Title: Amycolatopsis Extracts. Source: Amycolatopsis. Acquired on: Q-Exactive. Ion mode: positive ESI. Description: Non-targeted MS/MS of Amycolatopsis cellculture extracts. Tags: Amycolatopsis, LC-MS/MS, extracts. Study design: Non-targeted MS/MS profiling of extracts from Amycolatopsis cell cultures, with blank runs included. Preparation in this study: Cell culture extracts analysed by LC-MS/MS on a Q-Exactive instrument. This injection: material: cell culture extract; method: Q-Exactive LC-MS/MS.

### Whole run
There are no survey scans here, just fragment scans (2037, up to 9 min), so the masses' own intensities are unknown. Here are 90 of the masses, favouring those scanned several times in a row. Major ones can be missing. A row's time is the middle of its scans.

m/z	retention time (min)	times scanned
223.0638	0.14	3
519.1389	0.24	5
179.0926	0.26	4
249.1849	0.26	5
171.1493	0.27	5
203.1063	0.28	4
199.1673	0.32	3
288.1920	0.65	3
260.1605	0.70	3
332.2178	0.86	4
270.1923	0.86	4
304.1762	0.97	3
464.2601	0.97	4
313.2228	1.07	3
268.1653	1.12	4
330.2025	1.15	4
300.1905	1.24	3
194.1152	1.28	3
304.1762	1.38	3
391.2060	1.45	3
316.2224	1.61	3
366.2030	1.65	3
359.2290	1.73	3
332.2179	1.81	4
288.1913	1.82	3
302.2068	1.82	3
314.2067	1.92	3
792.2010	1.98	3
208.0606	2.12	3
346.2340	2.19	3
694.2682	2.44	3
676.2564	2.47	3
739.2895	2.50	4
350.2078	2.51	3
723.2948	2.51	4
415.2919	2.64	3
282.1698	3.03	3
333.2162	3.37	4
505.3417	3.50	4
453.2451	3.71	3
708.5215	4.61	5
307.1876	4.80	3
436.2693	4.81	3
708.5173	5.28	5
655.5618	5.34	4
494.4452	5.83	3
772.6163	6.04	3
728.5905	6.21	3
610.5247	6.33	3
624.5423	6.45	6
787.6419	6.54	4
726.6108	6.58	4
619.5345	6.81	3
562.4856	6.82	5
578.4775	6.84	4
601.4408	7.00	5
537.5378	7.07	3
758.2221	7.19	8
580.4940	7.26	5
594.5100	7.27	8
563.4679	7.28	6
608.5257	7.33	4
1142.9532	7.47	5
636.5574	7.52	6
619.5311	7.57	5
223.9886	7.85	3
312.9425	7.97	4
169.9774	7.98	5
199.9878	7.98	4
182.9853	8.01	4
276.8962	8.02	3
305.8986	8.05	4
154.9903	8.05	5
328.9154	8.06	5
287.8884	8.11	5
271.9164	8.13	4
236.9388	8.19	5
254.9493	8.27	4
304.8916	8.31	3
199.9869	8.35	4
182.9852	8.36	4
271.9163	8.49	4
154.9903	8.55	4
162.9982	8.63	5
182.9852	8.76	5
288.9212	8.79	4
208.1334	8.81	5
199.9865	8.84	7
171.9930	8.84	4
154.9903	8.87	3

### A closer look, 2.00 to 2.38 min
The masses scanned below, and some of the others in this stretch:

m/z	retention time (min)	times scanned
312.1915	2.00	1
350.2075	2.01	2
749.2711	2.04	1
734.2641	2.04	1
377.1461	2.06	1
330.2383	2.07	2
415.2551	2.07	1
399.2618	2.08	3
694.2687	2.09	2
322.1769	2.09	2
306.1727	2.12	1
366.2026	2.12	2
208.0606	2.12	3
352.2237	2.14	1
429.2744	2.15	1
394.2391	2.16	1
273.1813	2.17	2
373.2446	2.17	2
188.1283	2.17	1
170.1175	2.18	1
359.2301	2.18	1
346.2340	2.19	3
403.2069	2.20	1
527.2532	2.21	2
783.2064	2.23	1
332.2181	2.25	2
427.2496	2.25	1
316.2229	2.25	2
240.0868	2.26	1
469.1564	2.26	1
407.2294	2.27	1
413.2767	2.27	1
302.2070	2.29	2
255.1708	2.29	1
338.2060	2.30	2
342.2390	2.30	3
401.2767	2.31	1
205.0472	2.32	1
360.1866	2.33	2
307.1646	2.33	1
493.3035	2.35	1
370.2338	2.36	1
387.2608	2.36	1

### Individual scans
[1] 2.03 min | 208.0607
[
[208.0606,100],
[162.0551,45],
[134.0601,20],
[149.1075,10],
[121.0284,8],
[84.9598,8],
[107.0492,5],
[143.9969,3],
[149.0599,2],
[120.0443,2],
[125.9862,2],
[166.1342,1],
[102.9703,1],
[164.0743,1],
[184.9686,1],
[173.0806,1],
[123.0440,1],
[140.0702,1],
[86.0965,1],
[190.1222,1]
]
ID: Ion C10H10NO4+, likely [M+H]+ of C10H9NO4; structure open.
Annotated peaks: 208.0606: C10H10NO4+ (precursor); 162.0551: C9H8NO2+ (loss of CH2O2); 149.0599: C9H9O2+ (loss of CHNO2); 134.0601: C8H8NO+ (loss of C2H2O3); 121.0284: C7H5O2+ (loss of C3H5NO2); 107.0492: C7H7O+ (loss of C3H3NO3)

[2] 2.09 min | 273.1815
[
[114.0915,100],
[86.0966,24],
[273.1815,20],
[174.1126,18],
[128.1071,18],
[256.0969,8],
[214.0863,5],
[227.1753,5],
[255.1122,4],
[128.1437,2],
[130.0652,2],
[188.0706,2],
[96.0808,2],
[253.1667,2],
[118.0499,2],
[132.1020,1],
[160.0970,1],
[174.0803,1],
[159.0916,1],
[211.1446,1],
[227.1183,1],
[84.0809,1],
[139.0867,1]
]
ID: Ion C13H25N2O4+, likely [M+H]+ of C13H24N2O4; structure open. Class: Carboxylic acids and derivatives.
Annotated peaks: 273.1815: C13H25N2O4+ (precursor); 227.1753: C12H23N2O2+ (loss of CH2O2); 174.1126: C8H16NO3+ (loss of C5H9NO); 128.1071: C7H14NO+ (loss of C6H11NO3); 114.0915: C6H12NO+ (loss of C7H13NO3); 86.0966: C5H12N+ (loss of C8H13NO4)

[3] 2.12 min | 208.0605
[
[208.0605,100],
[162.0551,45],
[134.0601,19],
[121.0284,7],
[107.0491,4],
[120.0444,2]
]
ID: Ion C10H10NO4+, likely [M+H]+ of C10H9NO4; structure open.
Chance of each structure: 6,8-dihydroxy-3,4-dihydroisoquinoline-3-carboxylic acid, O=C(O)C1Cc2cc(O)cc(O)c2C=N1 as [M+H]+ (6%); 2-(3-oxo-1,4-benzoxazin-4-yl)acetic acid, O=C(O)CN1C(=O)COc2ccccc21 as [M+H]+ (4%); C=C1OC2C=C(C(=O)O)CC(O)C2NC1=O as [M+H-H2O]+ (in silico) (3%); none of these (87%)
Annotated peaks: 208.0605: C10H10NO4+ (precursor); 162.0551: C9H8NO2+ (loss of CH2O2); 134.0601: C8H8NO+ (loss of C2H2O3); 121.0284: C7H5O2+ (loss of C3H5NO2); 107.0491: C7H7O+ (loss of C3H3NO3)

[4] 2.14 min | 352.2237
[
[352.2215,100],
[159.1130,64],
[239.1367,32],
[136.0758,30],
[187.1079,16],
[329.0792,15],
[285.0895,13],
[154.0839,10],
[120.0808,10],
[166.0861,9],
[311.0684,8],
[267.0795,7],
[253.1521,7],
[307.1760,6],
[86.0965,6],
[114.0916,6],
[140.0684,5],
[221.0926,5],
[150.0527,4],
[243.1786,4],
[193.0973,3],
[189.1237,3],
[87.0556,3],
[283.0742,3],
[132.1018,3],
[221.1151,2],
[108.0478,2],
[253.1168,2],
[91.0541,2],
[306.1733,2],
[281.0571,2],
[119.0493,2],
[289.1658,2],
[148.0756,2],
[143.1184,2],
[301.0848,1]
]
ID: Fragments with one fitting formula: 159.1130 C7H15N2O2+, 136.0758 C8H10NO+, 120.0808 C8H10N+, 114.0916 C6H12NO+, 87.0556 C3H7N2O+, 86.0965 C5H12N+.

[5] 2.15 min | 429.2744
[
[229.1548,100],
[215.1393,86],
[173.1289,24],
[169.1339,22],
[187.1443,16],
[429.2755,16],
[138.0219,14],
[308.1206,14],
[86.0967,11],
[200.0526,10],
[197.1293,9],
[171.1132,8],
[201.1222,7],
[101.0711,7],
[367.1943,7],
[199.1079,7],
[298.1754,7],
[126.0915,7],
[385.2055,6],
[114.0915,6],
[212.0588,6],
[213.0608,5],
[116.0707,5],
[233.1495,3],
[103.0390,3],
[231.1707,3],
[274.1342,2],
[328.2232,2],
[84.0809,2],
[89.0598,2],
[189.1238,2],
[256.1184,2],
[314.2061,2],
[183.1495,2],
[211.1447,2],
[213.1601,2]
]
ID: Possibly a dimer of the ion at 215.1393. Fragments with one fitting formula: 173.1289 C8H17N2O2+, 171.1132 C8H15N2O2+, 169.1339 C9H17N2O+, 126.0915 C7H12NO+, 114.0915 C6H12NO+, 101.0711 C4H9N2O+, 86.0967 C5H12N+. Ranked ion formulas (unconfirmed): C25H37N2O4+, score 0.32.

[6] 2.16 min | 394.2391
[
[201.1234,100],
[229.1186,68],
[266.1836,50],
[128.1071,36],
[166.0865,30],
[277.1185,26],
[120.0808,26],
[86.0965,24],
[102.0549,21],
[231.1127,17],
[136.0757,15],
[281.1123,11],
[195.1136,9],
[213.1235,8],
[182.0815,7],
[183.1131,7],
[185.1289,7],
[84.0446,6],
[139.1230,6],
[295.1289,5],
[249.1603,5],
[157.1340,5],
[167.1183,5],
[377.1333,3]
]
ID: Fragments with one fitting formula: 139.1230 C8H15N2+, 136.0757 C8H10NO+, 128.1071 C7H14NO+, 120.0808 C8H10N+, 102.0549 C4H8NO2+, 86.0965 C5H12N+, 84.0446 C4H6NO+.

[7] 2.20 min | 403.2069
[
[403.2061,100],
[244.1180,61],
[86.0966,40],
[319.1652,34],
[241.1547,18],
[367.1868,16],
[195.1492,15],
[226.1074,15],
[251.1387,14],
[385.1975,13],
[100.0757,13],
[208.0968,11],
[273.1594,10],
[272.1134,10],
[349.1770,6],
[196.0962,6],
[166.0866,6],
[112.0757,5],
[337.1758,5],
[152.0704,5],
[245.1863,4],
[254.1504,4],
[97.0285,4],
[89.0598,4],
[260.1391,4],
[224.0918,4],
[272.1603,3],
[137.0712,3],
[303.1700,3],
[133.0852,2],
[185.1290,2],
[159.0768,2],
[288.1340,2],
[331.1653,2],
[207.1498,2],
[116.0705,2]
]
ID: Ion C18H31N2O8+, likely [M+H]+ of C18H30N2O8; structure open. Class: Carboxylic acids and derivatives.
Annotated peaks: 403.2061: C18H31N2O8+ (precursor); 385.1975: C18H29N2O7+ (loss of H2O); 367.1868: C18H27N2O6+ (loss of 2 H2O); 349.1770: C18H25N2O5+ (loss of 3 H2O); 337.1758: C17H25N2O5+; 319.1652: C17H23N2O4+; 303.1700: C17H23N2O3+; 273.1594: C16H21N2O2+; 272.1134: C12H18NO6+ (loss of C6H13NO2); 251.1387: C13H19N2O3+ (loss of C5H12O5); 245.1863: C12H25N2O3+ (loss of C6H6O5); 244.1180: C11H18NO5+ (loss of C7H13NO3); 241.1547: C12H21N2O3+ (loss of C6H10O5); 226.1074: C11H16NO4+ (loss of C7H15NO4); 224.0918: C11H14NO4+ (loss of C7H17NO4); 208.0968: C11H14NO3+ (loss of C7H17NO5); 196.0962: C10H14NO3+; 195.1492: C11H19N2O+; 166.0866: C9H12NO2+; 152.0704: C8H10NO2+; 137.0712: C7H9N2O+; 112.0757: C6H10NO+; 100.0757: C5H10NO+; 97.0285: C5H5O2+; 89.0598: C4H9O2+; 86.0966: C5H12N+

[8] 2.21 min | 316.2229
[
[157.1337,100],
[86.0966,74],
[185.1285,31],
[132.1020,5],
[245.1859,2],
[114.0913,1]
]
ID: Ion C15H30N3O4+, likely [M+H]+ of C15H29N3O4; structure open.
Chance of each structure for C15H29N3O4 [M+H]+: Ala-Ile-Ile, CCC(C)C(NC(=O)C(NC(=O)C(C)N)C(C)CC)C(=O)O (8%); Ala-Ile-Leu, CCC(C)C(NC(=O)C(C)N)C(=O)NC(CC(C)C)C(=O)O (6%); Ala-Leu-Ile, CCC(C)C(NC(=O)C(CC(C)C)NC(=O)C(C)N)C(=O)O (5%); Ala-Leu-Leu, CC(C)CC(NC(=O)C(CC(C)C)NC(=O)C(C)N)C(=O)O (3%); none of these (78%)
Annotated peaks: 185.1285: C9H17N2O2+ (loss of C6H13NO2); 157.1337: C8H17N2O+ (loss of C7H13NO3); 132.1020: C6H14NO2+ (loss of C9H16N2O2); 86.0966: C5H12N+

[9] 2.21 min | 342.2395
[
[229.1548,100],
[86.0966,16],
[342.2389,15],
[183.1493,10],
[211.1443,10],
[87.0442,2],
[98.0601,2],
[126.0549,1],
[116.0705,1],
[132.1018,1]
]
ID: [M+H]+ of diprotin A (C17H31N3O4); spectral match. CCC(C)C(N)C(=O)N1CCCC1C(=O)NC(C(=O)O)C(C)CC Regioisomers cannot be ruled out by MS2.
Annotated peaks: 342.2389: C17H32N3O4+ (precursor); 229.1548: C11H21N2O3+ (loss of C6H11NO); 211.1443: C11H19N2O2+ (loss of C6H13NO2); 183.1493: C10H19N2O+ (loss of C7H13NO3); 132.1018: C6H14NO2+; 126.0549: C6H8NO2+; 98.0601: C5H8NO+; 86.0966: C5H12N+

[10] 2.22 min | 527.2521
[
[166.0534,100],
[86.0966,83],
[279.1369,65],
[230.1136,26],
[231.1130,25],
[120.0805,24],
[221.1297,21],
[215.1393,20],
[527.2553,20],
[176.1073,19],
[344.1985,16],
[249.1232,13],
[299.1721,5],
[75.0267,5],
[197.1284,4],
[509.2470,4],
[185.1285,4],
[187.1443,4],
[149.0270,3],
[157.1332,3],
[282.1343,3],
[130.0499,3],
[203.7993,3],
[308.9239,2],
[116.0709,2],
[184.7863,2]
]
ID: Ion C24H39N4O7S+, likely [M+H]+ of C24H38N4O7S; structure open. Class: Polypeptides.
Annotated peaks: 527.2553: C24H39N4O7S+ (precursor); 299.1721: C13H23N4O4+; 249.1232: C13H17N2O3+; 231.1130: C13H15N2O2+; 230.1136: C9H16N3O4+; 215.1393: C10H19N2O3+; 197.1284: C10H17N2O2+; 176.1073: C11H14NO+; 166.0534: C5H12NO3S+; 120.0805: C8H10N+; 86.0966: C5H12N+; 75.0267: C3H7S+

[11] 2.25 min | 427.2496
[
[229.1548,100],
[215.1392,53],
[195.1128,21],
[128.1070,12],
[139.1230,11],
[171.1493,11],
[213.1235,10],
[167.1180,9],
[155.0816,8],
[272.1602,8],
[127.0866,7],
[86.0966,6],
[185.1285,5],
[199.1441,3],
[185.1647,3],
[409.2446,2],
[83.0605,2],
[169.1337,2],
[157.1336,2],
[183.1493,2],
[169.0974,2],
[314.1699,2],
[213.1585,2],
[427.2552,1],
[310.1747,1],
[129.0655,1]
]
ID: Fragments with one fitting formula: 171.1493 C9H19N2O+, 167.1180 C9H15N2O+, 155.0816 C7H11N2O2+, 139.1230 C8H15N2+, 128.1070 C7H14NO+, 127.0866 C6H11N2O+, 86.0966 C5H12N+.

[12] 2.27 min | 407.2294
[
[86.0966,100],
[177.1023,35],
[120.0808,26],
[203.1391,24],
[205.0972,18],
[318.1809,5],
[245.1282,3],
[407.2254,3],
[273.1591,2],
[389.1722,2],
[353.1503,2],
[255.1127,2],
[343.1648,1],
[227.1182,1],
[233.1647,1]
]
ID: Ion C20H31N4O5+, likely [M+H]+ of C20H30N4O5; structure open. Class: Polypeptides.
Annotated peaks: 407.2254: C20H31N4O5+ (precursor); 318.1809: C17H24N3O3+ (loss of C3H7NO2); 205.0972: C11H13N2O2+; 203.1391: C9H19N2O3+; 177.1023: C10H13N2O+; 120.0808: C8H10N+; 86.0966: C5H12N+

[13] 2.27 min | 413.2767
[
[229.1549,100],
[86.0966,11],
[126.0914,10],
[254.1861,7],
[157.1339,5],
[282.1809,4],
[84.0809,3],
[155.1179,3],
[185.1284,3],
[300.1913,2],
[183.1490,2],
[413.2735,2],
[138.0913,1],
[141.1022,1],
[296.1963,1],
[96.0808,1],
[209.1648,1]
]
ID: Ion C20H37N4O5+, likely [M+H]+ of C20H36N4O5; structure open.
Annotated peaks: 413.2735: C20H37N4O5+ (precursor); 282.1809: C14H24N3O3+ (loss of C6H13NO2); 254.1861: C13H24N3O2+ (loss of C7H13NO3); 229.1549: C11H21N2O3+ (loss of C9H16N2O2); 157.1339: C8H17N2O+; 126.0914: C7H12NO+; 86.0966: C5H12N+

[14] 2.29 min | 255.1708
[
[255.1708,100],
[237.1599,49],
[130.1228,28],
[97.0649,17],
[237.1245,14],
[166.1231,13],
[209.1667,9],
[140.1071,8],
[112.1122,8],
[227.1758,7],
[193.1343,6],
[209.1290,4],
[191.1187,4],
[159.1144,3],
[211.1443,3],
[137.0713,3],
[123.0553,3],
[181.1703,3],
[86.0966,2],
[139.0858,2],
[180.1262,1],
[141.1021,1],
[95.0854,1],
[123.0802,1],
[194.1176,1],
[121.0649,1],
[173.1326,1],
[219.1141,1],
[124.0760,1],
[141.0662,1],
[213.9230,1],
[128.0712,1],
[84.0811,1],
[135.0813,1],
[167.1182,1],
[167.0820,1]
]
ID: Best ion formula, uncertain: C13H23N2O3+.
Chance of each structure for C13H22N2O3 [M+H]+: CC(O)CCCCN1CC(=O)N2CCCC2C1=O (9%); CCC(O)CCCN1CC(=O)N2CCCC2C1=O (4%); none of these (87%)
Annotated peaks: 255.1708: C13H23N2O3+ (precursor); 237.1599: C13H21N2O2+ (loss of H2O); 227.1758: C12H23N2O2+ (loss of CO); 211.1443: C11H19N2O2+ (loss of C2H4O); 209.1290: C11H17N2O2+ (loss of C2H6O); 193.1343: C11H17N2O+ (loss of C2H6O2); 191.1187: C11H15N2O+; 181.1703: C11H21N2+ (loss of C2H2O3); 166.1231: C10H16NO+ (loss of C3H7NO2); 140.1071: C8H14NO+ (loss of C5H9NO2); 137.0713: C7H9N2O+ (loss of C6H14O2); 130.1228: C7H16NO+ (loss of C6H7NO2); 123.0553: C6H7N2O+ (loss of C7H16O2); 112.1122: C7H14N+ (loss of C6H9NO3); 97.0649: C6H9O+ (loss of C7H14N2O2); 86.0966: C5H12N+ (loss of C8H11NO3)

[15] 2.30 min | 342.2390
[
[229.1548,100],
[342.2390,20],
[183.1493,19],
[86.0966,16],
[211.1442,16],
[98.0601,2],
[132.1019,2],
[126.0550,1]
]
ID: Putatively diprotin A (C17H31N3O4, [M+H]+): CCC(C)C(N)C(=O)N1CCCC1C(=O)NC(C(=O)O)C(C)CC Regioisomers cannot be ruled out by MS2.
Annotated peaks: 342.2390: C17H32N3O4+ (precursor); 229.1548: C11H21N2O3+ (loss of C6H11NO); 211.1442: C11H19N2O2+ (loss of C6H13NO2); 183.1493: C10H19N2O+ (loss of C7H13NO3); 132.1019: C6H14NO2+; 126.0550: C6H8NO2+; 98.0601: C5H8NO+; 86.0966: C5H12N+

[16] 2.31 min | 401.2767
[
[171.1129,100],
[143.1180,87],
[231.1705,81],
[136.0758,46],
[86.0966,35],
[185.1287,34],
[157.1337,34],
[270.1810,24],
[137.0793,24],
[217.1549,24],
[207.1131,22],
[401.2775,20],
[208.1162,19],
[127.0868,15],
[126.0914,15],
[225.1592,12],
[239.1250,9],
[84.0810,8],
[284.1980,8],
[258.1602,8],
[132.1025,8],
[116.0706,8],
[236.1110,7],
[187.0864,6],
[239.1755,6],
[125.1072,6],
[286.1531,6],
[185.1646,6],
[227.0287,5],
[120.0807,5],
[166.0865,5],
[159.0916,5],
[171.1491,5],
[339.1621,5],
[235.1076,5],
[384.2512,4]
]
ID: Ion C19H37N4O5+, likely [M+H]+ of C19H36N4O5; structure open.
Annotated peaks: 401.2775: C19H37N4O5+ (precursor); 384.2512: C19H34N3O5+ (loss of NH3); 284.1980: C14H26N3O3+ (loss of C5H11NO2); 270.1810: C13H24N3O3+ (loss of C6H13NO2); 239.1755: C13H23N2O2+ (loss of C6H14N2O3); 231.1705: C11H23N2O3+ (loss of C8H14N2O2); 225.1592: C12H21N2O2+ (loss of C7H16N2O3); 217.1549: C10H21N2O3+ (loss of C9H16N2O2); 207.1131: C11H15N2O2+; 187.0864: C11H11N2O+; 185.1646: C10H21N2O+; 185.1287: C9H17N2O2+; 171.1491: C9H19N2O+; 171.1129: C8H15N2O2+; 166.0865: C9H12NO2+; 159.0916: C10H11N2+; 157.1337: C8H17N2O+; 143.1180: C7H15N2O+; 136.0758: C8H10NO+; 132.1025: C6H14NO2+; 127.0868: C6H11N2O+; 126.0914: C7H12NO+; 125.1072: C7H13N2+; 120.0807: C8H10N+; 116.0706: C5H10NO2+; 86.0966: C5H12N+; 84.0810: C5H10N+

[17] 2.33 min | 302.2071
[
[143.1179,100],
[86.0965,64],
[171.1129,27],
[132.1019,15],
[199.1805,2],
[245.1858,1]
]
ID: Ion C14H28N3O4+, likely [M+H]+ of C14H27N3O4; structure open.
Chance of each structure for C14H27N3O4 [M+H]+: Gly-Ile-Ile, CCC(C)C(NC(=O)C(NC(=O)CN)C(C)CC)C(=O)O (17%); Gly-Leu-Ile, CCC(C)C(NC(=O)C(CC(C)C)NC(=O)CN)C(=O)O (5%); Gly-Ile-Leu, CCC(C)C(NC(=O)CN)C(=O)NC(CC(C)C)C(=O)O (4%); none of these (74%)
Annotated peaks: 171.1129: C8H15N2O2+ (loss of C6H13NO2); 143.1179: C7H15N2O+ (loss of C7H13NO3); 132.1019: C6H14NO2+ (loss of C8H14N2O2); 86.0965: C5H12N+

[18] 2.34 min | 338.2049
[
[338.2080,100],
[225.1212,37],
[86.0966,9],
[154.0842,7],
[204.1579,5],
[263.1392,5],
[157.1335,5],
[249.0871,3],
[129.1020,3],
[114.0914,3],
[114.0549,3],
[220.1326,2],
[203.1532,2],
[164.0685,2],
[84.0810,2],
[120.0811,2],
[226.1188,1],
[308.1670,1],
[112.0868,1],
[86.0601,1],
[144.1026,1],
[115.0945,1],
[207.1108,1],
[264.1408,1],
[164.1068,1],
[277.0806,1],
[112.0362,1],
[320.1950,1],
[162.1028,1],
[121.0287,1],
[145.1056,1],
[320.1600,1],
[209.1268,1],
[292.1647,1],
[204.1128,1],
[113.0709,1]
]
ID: Comes out with scan 8, and the two masses fit one molecule, C15H29N3O4, as [M+H]+ there and [M+Na]+ here. Without that clue: Fragments with one fitting formula: 157.1335 C8H17N2O+, 114.0914 C6H12NO+, 114.0549 C5H8NO2+, 86.0966 C5H12N+, 84.0810 C5H10N+. Ranked ion formulas (unconfirmed): C15H29N3NaO4+, score 0.11.

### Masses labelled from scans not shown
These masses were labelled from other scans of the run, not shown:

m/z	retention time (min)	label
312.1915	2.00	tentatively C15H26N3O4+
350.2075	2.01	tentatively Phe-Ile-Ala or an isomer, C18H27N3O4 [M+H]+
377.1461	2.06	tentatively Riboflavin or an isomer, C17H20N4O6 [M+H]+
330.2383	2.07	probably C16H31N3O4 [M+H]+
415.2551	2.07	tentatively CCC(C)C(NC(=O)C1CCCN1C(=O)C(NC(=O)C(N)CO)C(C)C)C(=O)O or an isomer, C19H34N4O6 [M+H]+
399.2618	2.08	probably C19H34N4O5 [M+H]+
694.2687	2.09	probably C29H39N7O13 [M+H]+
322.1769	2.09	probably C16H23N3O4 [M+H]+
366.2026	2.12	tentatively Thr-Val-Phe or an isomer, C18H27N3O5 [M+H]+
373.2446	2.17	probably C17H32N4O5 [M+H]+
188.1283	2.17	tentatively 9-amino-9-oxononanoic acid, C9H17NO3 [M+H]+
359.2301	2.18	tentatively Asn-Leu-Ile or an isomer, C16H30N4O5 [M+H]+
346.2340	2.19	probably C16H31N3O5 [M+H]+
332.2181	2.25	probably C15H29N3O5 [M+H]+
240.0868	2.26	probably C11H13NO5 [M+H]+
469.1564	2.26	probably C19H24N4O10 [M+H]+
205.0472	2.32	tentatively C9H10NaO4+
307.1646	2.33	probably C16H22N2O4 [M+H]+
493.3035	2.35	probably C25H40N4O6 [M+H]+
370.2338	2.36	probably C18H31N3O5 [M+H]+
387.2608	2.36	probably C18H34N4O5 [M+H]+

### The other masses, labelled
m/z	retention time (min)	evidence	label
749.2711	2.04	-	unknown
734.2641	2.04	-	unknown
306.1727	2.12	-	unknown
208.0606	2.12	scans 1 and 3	probably C10H9NO4 [M+H]+
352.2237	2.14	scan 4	unknown
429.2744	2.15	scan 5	unknown
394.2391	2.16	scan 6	unknown
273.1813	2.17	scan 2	probably C13H24N2O4 [M+H]+
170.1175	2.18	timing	probably [M+H-H2O]+ of the molecule that gives 188.1283 (tentatively 9-amino-9-oxononanoic acid)
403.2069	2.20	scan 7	probably C18H30N2O8 [M+H]+
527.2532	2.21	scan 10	probably C24H38N4O7S [M+H]+
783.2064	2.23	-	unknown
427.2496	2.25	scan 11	unknown
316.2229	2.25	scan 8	probably C15H29N3O4 [M+H]+
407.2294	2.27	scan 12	probably C20H30N4O5 [M+H]+
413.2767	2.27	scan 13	probably C20H36N4O5 [M+H]+
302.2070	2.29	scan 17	probably C14H27N3O4 [M+H]+
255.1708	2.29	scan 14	tentatively C13H23N2O3+
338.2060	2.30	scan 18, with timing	probably [M+Na]+ of the molecule that gives 316.2229 (C15H29N3O4)
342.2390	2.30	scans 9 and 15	putatively diprotin A or an isomer, C17H31N3O4 [M+H]+
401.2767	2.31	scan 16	probably C19H36N4O5 [M+H]+
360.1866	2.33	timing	probably [M+2Na-H]+ of the molecule that gives 316.2229 (C15H29N3O4)

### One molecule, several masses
- At 2.17 min, 2 masses probably come from one molecule, tentatively 9-amino-9-oxononanoic acid (C9H17NO3): 188.1283 [M+H]+ and 170.1175 [M+H-H2O]+.
- At 2.25 min, 3 masses probably come from one molecule, C15H29N3O4: 316.2229 [M+H]+, 338.2060 [M+Na]+ and 360.1866 [M+2Na-H]+.